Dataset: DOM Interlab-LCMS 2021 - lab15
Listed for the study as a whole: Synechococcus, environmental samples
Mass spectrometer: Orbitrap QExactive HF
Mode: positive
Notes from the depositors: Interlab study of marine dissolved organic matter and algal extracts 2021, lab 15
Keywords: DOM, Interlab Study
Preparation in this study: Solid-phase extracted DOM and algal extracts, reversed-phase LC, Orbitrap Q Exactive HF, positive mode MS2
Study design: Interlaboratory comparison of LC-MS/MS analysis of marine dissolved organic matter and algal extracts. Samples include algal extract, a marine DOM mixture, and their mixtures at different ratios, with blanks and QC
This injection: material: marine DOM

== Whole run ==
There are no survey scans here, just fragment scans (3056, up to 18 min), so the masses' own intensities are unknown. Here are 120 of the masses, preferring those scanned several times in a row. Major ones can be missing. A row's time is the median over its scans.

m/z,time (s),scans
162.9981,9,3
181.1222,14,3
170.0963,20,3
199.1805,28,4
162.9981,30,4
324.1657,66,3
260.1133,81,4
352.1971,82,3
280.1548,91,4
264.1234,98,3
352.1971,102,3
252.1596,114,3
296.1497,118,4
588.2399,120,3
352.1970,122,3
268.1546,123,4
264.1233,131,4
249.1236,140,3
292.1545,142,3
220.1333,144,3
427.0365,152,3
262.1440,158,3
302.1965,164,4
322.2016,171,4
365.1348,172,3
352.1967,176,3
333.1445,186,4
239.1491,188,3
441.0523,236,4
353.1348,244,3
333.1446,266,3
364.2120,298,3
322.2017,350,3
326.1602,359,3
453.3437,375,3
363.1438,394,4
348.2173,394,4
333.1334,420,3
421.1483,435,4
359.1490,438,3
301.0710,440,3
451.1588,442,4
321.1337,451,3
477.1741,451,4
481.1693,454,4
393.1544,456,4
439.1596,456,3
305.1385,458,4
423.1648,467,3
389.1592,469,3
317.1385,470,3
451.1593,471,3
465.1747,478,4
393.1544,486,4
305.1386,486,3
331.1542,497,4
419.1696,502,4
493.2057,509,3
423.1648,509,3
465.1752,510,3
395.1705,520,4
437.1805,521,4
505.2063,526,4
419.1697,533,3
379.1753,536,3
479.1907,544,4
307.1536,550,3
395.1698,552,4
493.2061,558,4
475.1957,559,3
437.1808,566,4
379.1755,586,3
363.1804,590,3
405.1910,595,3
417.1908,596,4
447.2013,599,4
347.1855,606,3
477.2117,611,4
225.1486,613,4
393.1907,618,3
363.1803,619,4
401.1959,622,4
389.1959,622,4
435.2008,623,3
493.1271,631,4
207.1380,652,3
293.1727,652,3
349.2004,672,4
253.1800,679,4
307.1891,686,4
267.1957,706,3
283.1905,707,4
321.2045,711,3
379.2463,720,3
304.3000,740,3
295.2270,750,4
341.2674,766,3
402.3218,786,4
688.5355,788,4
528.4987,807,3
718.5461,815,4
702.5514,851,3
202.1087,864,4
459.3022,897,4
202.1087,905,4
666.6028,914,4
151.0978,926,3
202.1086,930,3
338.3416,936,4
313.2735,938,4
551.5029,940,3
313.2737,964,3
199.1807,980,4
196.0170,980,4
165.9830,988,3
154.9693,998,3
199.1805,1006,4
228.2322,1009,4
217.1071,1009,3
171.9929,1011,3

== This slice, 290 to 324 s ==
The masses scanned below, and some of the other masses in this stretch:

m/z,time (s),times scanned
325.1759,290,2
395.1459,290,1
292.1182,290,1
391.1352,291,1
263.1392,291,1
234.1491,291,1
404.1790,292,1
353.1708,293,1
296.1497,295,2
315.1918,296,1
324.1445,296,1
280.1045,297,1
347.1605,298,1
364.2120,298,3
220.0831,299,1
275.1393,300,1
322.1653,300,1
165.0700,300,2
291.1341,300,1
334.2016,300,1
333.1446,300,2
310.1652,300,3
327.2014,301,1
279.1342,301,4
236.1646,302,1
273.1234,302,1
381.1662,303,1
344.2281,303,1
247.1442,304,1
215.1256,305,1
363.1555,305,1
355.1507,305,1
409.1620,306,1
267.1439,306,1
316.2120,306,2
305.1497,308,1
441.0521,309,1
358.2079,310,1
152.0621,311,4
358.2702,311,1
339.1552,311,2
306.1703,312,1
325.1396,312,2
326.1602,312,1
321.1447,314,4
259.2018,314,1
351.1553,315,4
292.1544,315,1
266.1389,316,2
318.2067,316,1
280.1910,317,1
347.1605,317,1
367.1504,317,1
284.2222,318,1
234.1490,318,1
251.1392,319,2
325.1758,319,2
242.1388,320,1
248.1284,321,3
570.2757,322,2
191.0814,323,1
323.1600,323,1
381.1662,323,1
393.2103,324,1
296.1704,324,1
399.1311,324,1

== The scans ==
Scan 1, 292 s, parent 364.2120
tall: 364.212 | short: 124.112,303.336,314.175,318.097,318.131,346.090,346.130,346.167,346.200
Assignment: Best ion formula, uncertain: C20H30NO5+.

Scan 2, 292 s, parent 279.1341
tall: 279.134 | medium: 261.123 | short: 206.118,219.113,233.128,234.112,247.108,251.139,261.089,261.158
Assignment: Best ion formula, uncertain: C14H19N2O4+.

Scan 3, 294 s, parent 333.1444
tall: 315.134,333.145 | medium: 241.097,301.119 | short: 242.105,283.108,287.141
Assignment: Ion formula C17H21N2O5+; adduct and structure open.
Fragment ions:
  m/z 333.145 C17H21N2O5+ precursor
  m/z 315.134 C17H19N2O4+ (loss of H2O)
  m/z 301.119 C16H17N2O4+ (loss of CH4O)
  m/z 287.141 C16H19N2O3+ (loss of CH2O2)
  m/z 283.108 C16H15N2O3+
  m/z 241.097 C14H13N2O2+ (loss of C3H8O3)

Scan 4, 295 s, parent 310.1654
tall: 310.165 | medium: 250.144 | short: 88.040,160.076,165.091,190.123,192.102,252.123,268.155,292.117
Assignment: Ion formula C16H24NO5+; adduct and structure open.
Fragment ions:
  m/z 310.165 C16H24NO5+ precursor
  m/z 268.155 C14H22NO4+ (loss of C2H2O)
  m/z 252.123 C13H18NO4+ (loss of C3H6O)
  m/z 250.144 C14H20NO3+ (loss of C2H4O2)
  m/z 192.102 C11H14NO2+ (loss of C5H10O3)
  m/z 190.123 C12H16NO+ (loss of C4H8O4)
  m/z 165.091 C10H13O2+ (loss of C6H11NO3)
  m/z 160.076 C10H10NO+ (loss of C6H14O4)
  m/z 88.040 C3H6NO2+

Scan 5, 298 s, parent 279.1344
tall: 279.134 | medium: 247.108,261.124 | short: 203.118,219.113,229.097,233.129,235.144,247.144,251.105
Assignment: Best ion formula, uncertain: C14H19N2O4+.
Fragment ions:
  m/z 279.134 C14H19N2O4+ precursor
  m/z 261.124 C14H17N2O3+ (loss of H2O)
  m/z 247.108 C13H15N2O3+ (loss of CH4O)
  m/z 233.129 C13H17N2O2+ (loss of CH2O2)
  m/z 229.097 C13H13N2O2+
  m/z 219.113 C12H15N2O2+ (loss of C2H4O2)
  m/z 203.118 C12H15N2O+ (loss of C2H4O3)

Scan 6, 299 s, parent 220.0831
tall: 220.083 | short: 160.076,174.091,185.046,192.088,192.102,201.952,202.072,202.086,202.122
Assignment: Ion C9H10N5O2+, likely [M+H]+ of C9H9N5O2; structure open.

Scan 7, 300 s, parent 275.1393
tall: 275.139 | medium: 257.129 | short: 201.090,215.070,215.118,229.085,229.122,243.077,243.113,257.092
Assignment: Best ion formula, uncertain: C15H19N2O3+.

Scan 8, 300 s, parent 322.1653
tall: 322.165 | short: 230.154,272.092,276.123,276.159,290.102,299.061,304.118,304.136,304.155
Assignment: Best ion formula, uncertain: C17H24NO5+. This ion alone may not settle the call.

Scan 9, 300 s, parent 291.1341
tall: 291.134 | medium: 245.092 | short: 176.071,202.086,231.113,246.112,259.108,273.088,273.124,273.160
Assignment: Ion formula C15H19N2O4+; adduct and structure open.
Fragment ions:
  m/z 291.134 C15H19N2O4+ precursor
  m/z 273.124 C15H17N2O3+ (loss of H2O)
  m/z 259.108 C14H15N2O3+ (loss of CH4O)
  m/z 246.112 C14H16NO3+ (loss of CH3NO)
  m/z 245.092 C13H13N2O3+ (loss of C2H6O)
  m/z 231.113 C13H15N2O2+ (loss of C2H4O2)
  m/z 202.086 C12H12NO2+ (loss of C3H7NO2)
  m/z 176.071 C10H10NO2+ (loss of C5H9NO2)

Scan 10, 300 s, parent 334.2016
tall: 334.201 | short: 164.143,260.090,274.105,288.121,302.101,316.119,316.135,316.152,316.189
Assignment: Best ion formula, uncertain: C19H28NO4+.

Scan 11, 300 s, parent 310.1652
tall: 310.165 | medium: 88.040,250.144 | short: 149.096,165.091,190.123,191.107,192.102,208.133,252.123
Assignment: Ion formula C16H24NO5+; adduct and structure open.
Fragment ions:
  m/z 310.165 C16H24NO5+ precursor
  m/z 252.123 C13H18NO4+ (loss of C3H6O)
  m/z 250.144 C14H20NO3+ (loss of C2H4O2)
  m/z 208.133 C12H18NO2+ (loss of C4H6O3)
  m/z 192.102 C11H14NO2+ (loss of C5H10O3)
  m/z 191.107 C12H15O2+ (loss of C4H9NO3)
  m/z 190.123 C12H16NO+ (loss of C4H8O4)
  m/z 165.091 C10H13O2+ (loss of C6H11NO3)
  m/z 149.096 C10H13O+ (loss of C6H11NO4)
  m/z 88.040 C3H6NO2+

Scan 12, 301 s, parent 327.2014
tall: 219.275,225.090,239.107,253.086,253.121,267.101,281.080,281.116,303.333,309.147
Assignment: No confident match or formula.

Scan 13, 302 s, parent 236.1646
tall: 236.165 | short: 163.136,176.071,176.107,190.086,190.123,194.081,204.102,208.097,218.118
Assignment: Ion C14H22NO2+, likely [M+H]+ of C14H21NO2; structure open.

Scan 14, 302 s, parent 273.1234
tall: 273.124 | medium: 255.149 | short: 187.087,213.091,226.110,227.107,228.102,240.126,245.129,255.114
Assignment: Ion C15H17N2O3+, likely [M+H]+ of C15H16N2O3; structure open.
Fragment ions:
  m/z 273.124 C15H17N2O3+ precursor
  m/z 255.114 C15H15N2O2+ (loss of H2O)
  m/z 245.129 C14H17N2O2+ (loss of CO)
  m/z 228.102 C14H14NO2+ (loss of CH3NO)
  m/z 226.110 C14H14N2O+•
  m/z 213.091 C14H13O2+ (loss of CH4N2O)
  m/z 187.087 C11H11N2O+ (loss of C4H6O2)

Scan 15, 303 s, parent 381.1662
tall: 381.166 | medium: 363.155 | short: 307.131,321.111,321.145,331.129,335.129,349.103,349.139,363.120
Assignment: Losses from the precursor: C2H4O2 to 321.145.

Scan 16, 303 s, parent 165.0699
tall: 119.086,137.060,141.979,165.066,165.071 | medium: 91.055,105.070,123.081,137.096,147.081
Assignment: Low-mass fragments fit 91.055 C7H7+.

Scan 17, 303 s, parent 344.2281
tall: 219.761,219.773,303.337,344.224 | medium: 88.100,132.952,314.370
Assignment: Best ion formula, uncertain: C14H34NO8+. This ion alone may not settle the call.

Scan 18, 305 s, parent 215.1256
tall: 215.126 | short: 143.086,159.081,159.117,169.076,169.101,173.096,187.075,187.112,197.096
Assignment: Not annotated.

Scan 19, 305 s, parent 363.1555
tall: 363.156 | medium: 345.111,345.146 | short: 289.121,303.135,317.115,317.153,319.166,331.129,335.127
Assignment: Ion C18H23N2O6+, likely [M+H]+ of C18H22N2O6; structure open. A better scan would help confirm this.
Fragment ions:
  m/z 363.156 C18H23N2O6+ precursor
  m/z 345.146 C18H21N2O5+ (loss of H2O)
  m/z 331.129 C17H19N2O5+ (loss of CH4O)
  m/z 319.166 C17H23N2O4+ (loss of CO2)
  m/z 317.115 C16H17N2O5+ (loss of C2H6O)
  m/z 303.135 C16H19N2O4+ (loss of C2H4O2)

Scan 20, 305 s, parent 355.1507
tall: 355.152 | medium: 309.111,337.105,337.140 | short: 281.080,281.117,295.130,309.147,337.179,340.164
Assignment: Best ion formula, uncertain: C16H23N2O7+. This ion alone may not settle the call.

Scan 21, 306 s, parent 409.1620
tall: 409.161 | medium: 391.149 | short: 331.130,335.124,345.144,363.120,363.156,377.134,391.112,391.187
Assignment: Losses from the precursor: C2H6O to 363.120.

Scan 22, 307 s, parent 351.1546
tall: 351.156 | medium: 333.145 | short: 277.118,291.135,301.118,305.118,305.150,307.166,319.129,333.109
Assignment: Best ion formula, uncertain: C17H23N2O6+.
Fragment ions:
  m/z 351.156 C17H23N2O6+ precursor
  m/z 333.145 C17H21N2O5+ (loss of H2O)
  m/z 319.129 C16H19N2O5+ (loss of CH4O)
  m/z 307.166 C16H23N2O4+ (loss of CO2)
  m/z 305.150 C16H21N2O4+ (loss of CH2O2)
  m/z 301.118 C16H17N2O4+
  m/z 291.135 C15H19N2O4+ (loss of C2H4O2)
  m/z 277.118 C14H17N2O4+ (loss of C3H6O2)

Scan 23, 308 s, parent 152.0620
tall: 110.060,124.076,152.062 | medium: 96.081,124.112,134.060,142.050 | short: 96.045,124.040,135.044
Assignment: Unassigned.

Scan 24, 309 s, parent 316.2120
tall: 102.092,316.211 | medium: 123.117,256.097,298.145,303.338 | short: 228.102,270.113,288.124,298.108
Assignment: Ion C16H30NO5+, likely [M+H]+ of C16H29NO5; structure open.
Fragment ions:
  m/z 316.211 C16H30NO5+ precursor
  m/z 123.117 C9H15+ (loss of C7H15NO5)
  m/z 102.092 C5H12NO+
Possible structures for C16H29NO5 [M+H]+ (probability):
  0.10 COC(=O)CCC(=O)OCCN1C(C)(C)CC(O)CC1(C)C
  0.90 something else

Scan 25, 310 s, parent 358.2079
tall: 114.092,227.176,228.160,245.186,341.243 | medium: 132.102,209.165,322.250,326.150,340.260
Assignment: Low-mass fragments fit 132.102 C6H14NO2+, 114.092 C6H12NO+.

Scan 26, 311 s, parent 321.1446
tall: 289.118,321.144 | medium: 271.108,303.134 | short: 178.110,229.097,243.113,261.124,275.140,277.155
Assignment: Ion C16H21N2O5+, likely [M+H]+ of C16H20N2O5; structure open.
Fragment ions:
  m/z 321.144 C16H21N2O5+ precursor
  m/z 303.134 C16H19N2O4+ (loss of H2O)
  m/z 277.155 C15H21N2O3+ (loss of CO2)
  m/z 275.140 C15H19N2O3+ (loss of CH2O2)
  m/z 271.108 C15H15N2O3+
  m/z 261.124 C14H17N2O3+ (loss of C2H4O2)
  m/z 243.113 C14H15N2O2+ (loss of C2H6O3)
  m/z 229.097 C13H13N2O2+ (loss of C3H8O3)
  m/z 178.110 C10H14N2O+•

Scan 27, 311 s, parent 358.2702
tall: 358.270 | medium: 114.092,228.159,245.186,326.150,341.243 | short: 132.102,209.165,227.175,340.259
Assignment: Tentatively 6-[6-(6-aminohexanoylamino)hexanoylamino]hexanoic acid, NCCCCCC(=O)NCCCCCC(=O)NCCCCCC(=O)O (C18H35N3O4, [M+H]+).
Fragment ions:
  m/z 358.270 C18H36N3O4+ precursor
  m/z 341.243 C18H33N2O4+ (loss of NH3)
  m/z 245.186 C12H25N2O3+ (loss of C6H11NO)
  m/z 228.159 C12H22NO3+ (loss of C6H14N2O)
  m/z 227.175 C12H23N2O2+ (loss of C6H13NO2)
  m/z 209.165 C12H21N2O+ (loss of C6H15NO3)
  m/z 132.102 C6H14NO2+
  m/z 114.092 C6H12NO+
Possible structures for C18H35N3O4 [M+H]+ (probability):
  0.67 6-[6-(6-aminohexanoylamino)hexanoylamino]hexanoic acid, NCCCCCC(=O)NCCCCCC(=O)NCCCCCC(=O)O
  0.33 something else

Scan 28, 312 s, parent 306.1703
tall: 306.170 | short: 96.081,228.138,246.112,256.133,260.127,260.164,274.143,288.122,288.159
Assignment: Ion formula C17H24NO4+; adduct and structure open. A better scan would help confirm this.

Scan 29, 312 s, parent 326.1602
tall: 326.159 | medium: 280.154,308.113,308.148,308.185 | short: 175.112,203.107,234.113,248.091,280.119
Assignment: Ion formula C16H24NO6+; adduct and structure open. A better scan would help confirm this.

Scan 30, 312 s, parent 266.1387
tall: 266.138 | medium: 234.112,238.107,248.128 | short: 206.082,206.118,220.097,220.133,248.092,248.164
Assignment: Ion formula C14H20NO4+; adduct and structure open.
Fragment ions:
  m/z 266.138 C14H20NO4+ precursor
  m/z 238.107 C12H16NO4+ (loss of C2H4)
  m/z 234.112 C13H16NO3+ (loss of CH4O)
  m/z 220.133 C13H18NO2+ (loss of CH2O2)
  m/z 220.097 C12H14NO3+ (loss of C2H6O)
  m/z 206.118 C12H16NO2+ (loss of C2H4O2)
  m/z 206.082 C11H12NO3+ (loss of C3H8O)

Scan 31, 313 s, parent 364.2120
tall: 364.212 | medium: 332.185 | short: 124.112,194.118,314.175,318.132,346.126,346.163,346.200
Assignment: Ion C20H30NO5+, likely [M+H]+ of C20H29NO5; structure open.

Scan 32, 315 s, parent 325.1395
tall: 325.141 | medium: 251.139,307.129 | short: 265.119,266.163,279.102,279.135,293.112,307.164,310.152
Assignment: Ion C15H21N2O6+, likely [M+H]+ of C15H20N2O6; structure open.

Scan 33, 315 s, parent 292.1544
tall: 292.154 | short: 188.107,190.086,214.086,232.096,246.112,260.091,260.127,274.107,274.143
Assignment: Ion formula C16H22NO4+; adduct and structure open.

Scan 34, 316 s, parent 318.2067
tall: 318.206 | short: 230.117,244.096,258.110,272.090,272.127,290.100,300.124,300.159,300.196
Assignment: Best ion formula, uncertain: C19H28NO3+. A better scan would help confirm this.

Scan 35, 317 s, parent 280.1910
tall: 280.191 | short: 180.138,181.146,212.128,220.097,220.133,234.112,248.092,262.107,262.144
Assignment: Best ion formula, uncertain: C16H26NO3+.
Fragment ions:
  m/z 280.191 C16H26NO3+ precursor
  m/z 220.133 C13H18NO2+ (loss of C3H8O)
  m/z 212.128 C11H18NO3+ (loss of C5H8)
  m/z 180.138 C11H18NO+ (loss of C5H8O2)

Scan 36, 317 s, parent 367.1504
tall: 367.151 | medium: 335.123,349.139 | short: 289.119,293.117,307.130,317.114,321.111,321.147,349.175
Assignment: Best ion formula, uncertain: C17H23N2O7+. A better scan would help confirm this.

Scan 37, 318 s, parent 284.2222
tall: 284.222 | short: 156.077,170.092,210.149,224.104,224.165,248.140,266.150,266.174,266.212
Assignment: Losses from the precursor: H2O to 266.212.

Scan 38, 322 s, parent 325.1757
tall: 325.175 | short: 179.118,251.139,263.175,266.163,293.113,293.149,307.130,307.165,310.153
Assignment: Reads as calcium adduct ion (CaC10H29N4O5+).

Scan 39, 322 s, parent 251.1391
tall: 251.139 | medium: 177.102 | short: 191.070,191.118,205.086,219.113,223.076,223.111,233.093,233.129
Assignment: Ion C13H19N2O3+, likely [M+H]+ of C13H18N2O3; structure open.
Fragment ions:
  m/z 251.139 C13H19N2O3+ precursor
  m/z 233.129 C13H17N2O2+ (loss of H2O)
  m/z 219.113 C12H15N2O2+ (loss of CH4O)
  m/z 205.086 C12H13O3+ (loss of CH6N2)
  m/z 191.118 C11H15N2O+ (loss of C2H4O2)
  m/z 191.070 C11H11O3+ (loss of C2H8N2)
  m/z 177.102 C10H13N2O+ (loss of C3H6O2)

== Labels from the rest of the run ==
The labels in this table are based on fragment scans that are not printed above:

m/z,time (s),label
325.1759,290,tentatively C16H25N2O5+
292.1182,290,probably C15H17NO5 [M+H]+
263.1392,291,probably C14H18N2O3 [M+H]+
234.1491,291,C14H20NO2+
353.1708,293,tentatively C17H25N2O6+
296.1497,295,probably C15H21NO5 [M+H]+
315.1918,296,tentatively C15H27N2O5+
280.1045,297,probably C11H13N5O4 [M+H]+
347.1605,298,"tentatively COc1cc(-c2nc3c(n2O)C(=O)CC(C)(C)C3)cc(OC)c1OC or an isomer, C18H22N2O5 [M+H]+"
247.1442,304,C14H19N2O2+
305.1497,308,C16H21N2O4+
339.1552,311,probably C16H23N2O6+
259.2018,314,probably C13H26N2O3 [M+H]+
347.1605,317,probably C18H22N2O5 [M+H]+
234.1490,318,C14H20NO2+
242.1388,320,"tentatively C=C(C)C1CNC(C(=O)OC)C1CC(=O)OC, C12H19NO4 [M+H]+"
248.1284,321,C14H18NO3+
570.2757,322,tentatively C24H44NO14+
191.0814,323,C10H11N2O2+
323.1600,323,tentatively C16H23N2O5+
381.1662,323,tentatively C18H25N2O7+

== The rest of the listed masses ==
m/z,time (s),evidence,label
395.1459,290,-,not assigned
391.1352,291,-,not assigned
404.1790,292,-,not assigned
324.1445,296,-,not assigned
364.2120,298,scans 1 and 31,probably C20H29NO5 [M+H]+
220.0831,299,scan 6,probably C9H9N5O2 [M+H]+
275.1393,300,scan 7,tentatively C15H19N2O3+
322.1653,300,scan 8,tentatively C17H24NO5+
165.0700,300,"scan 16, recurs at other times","not assigned (perhaps background, or a peak's tail)"
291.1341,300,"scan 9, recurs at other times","C15H19N2O4+ (perhaps background, or a peak's tail)"
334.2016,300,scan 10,tentatively C19H28NO4+
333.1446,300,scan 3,C17H21N2O5+
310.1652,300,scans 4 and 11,C16H24NO5+
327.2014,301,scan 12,not assigned
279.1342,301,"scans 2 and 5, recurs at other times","tentatively C14H19N2O4+ (perhaps background, or a peak's tail)"
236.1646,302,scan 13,probably C14H21NO2 [M+H]+
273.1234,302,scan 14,probably C15H16N2O3 [M+H]+
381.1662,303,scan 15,not assigned
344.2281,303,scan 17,tentatively C14H34NO8+
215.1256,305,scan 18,not assigned
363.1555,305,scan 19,probably C18H22N2O6 [M+H]+
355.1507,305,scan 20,tentatively C16H23N2O7+
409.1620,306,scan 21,not assigned
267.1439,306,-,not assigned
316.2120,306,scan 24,probably C16H29NO5 [M+H]+
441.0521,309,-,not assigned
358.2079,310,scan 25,not assigned
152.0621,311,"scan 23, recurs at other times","not assigned (perhaps background, or a peak's tail)"
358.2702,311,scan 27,"tentatively 6-[6-(6-aminohexanoylamino)hexanoylamino]hexanoic acid, C18H35N3O4 [M+H]+, usually a lab contaminant"
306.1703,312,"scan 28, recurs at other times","probably C17H24NO4+ (perhaps background, or a peak's tail)"
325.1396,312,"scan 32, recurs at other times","probably C15H20N2O6 [M+H]+ (perhaps background, or a peak's tail)"
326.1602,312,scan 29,probably C16H24NO6+
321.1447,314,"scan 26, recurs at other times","probably C16H20N2O5 [M+H]+ (perhaps background, or a peak's tail)"
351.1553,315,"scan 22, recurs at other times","tentatively C17H23N2O6+ (perhaps background, or a peak's tail)"
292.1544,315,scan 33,probably C16H22NO4+
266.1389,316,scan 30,C14H20NO4+
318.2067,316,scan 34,tentatively C19H28NO3+
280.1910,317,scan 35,tentatively C16H26NO3+
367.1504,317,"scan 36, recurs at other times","tentatively C17H23N2O7+ (perhaps background, or a peak's tail)"
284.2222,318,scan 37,not assigned
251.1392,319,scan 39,probably C13H18N2O3 [M+H]+
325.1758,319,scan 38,probably a calcium adduct ion
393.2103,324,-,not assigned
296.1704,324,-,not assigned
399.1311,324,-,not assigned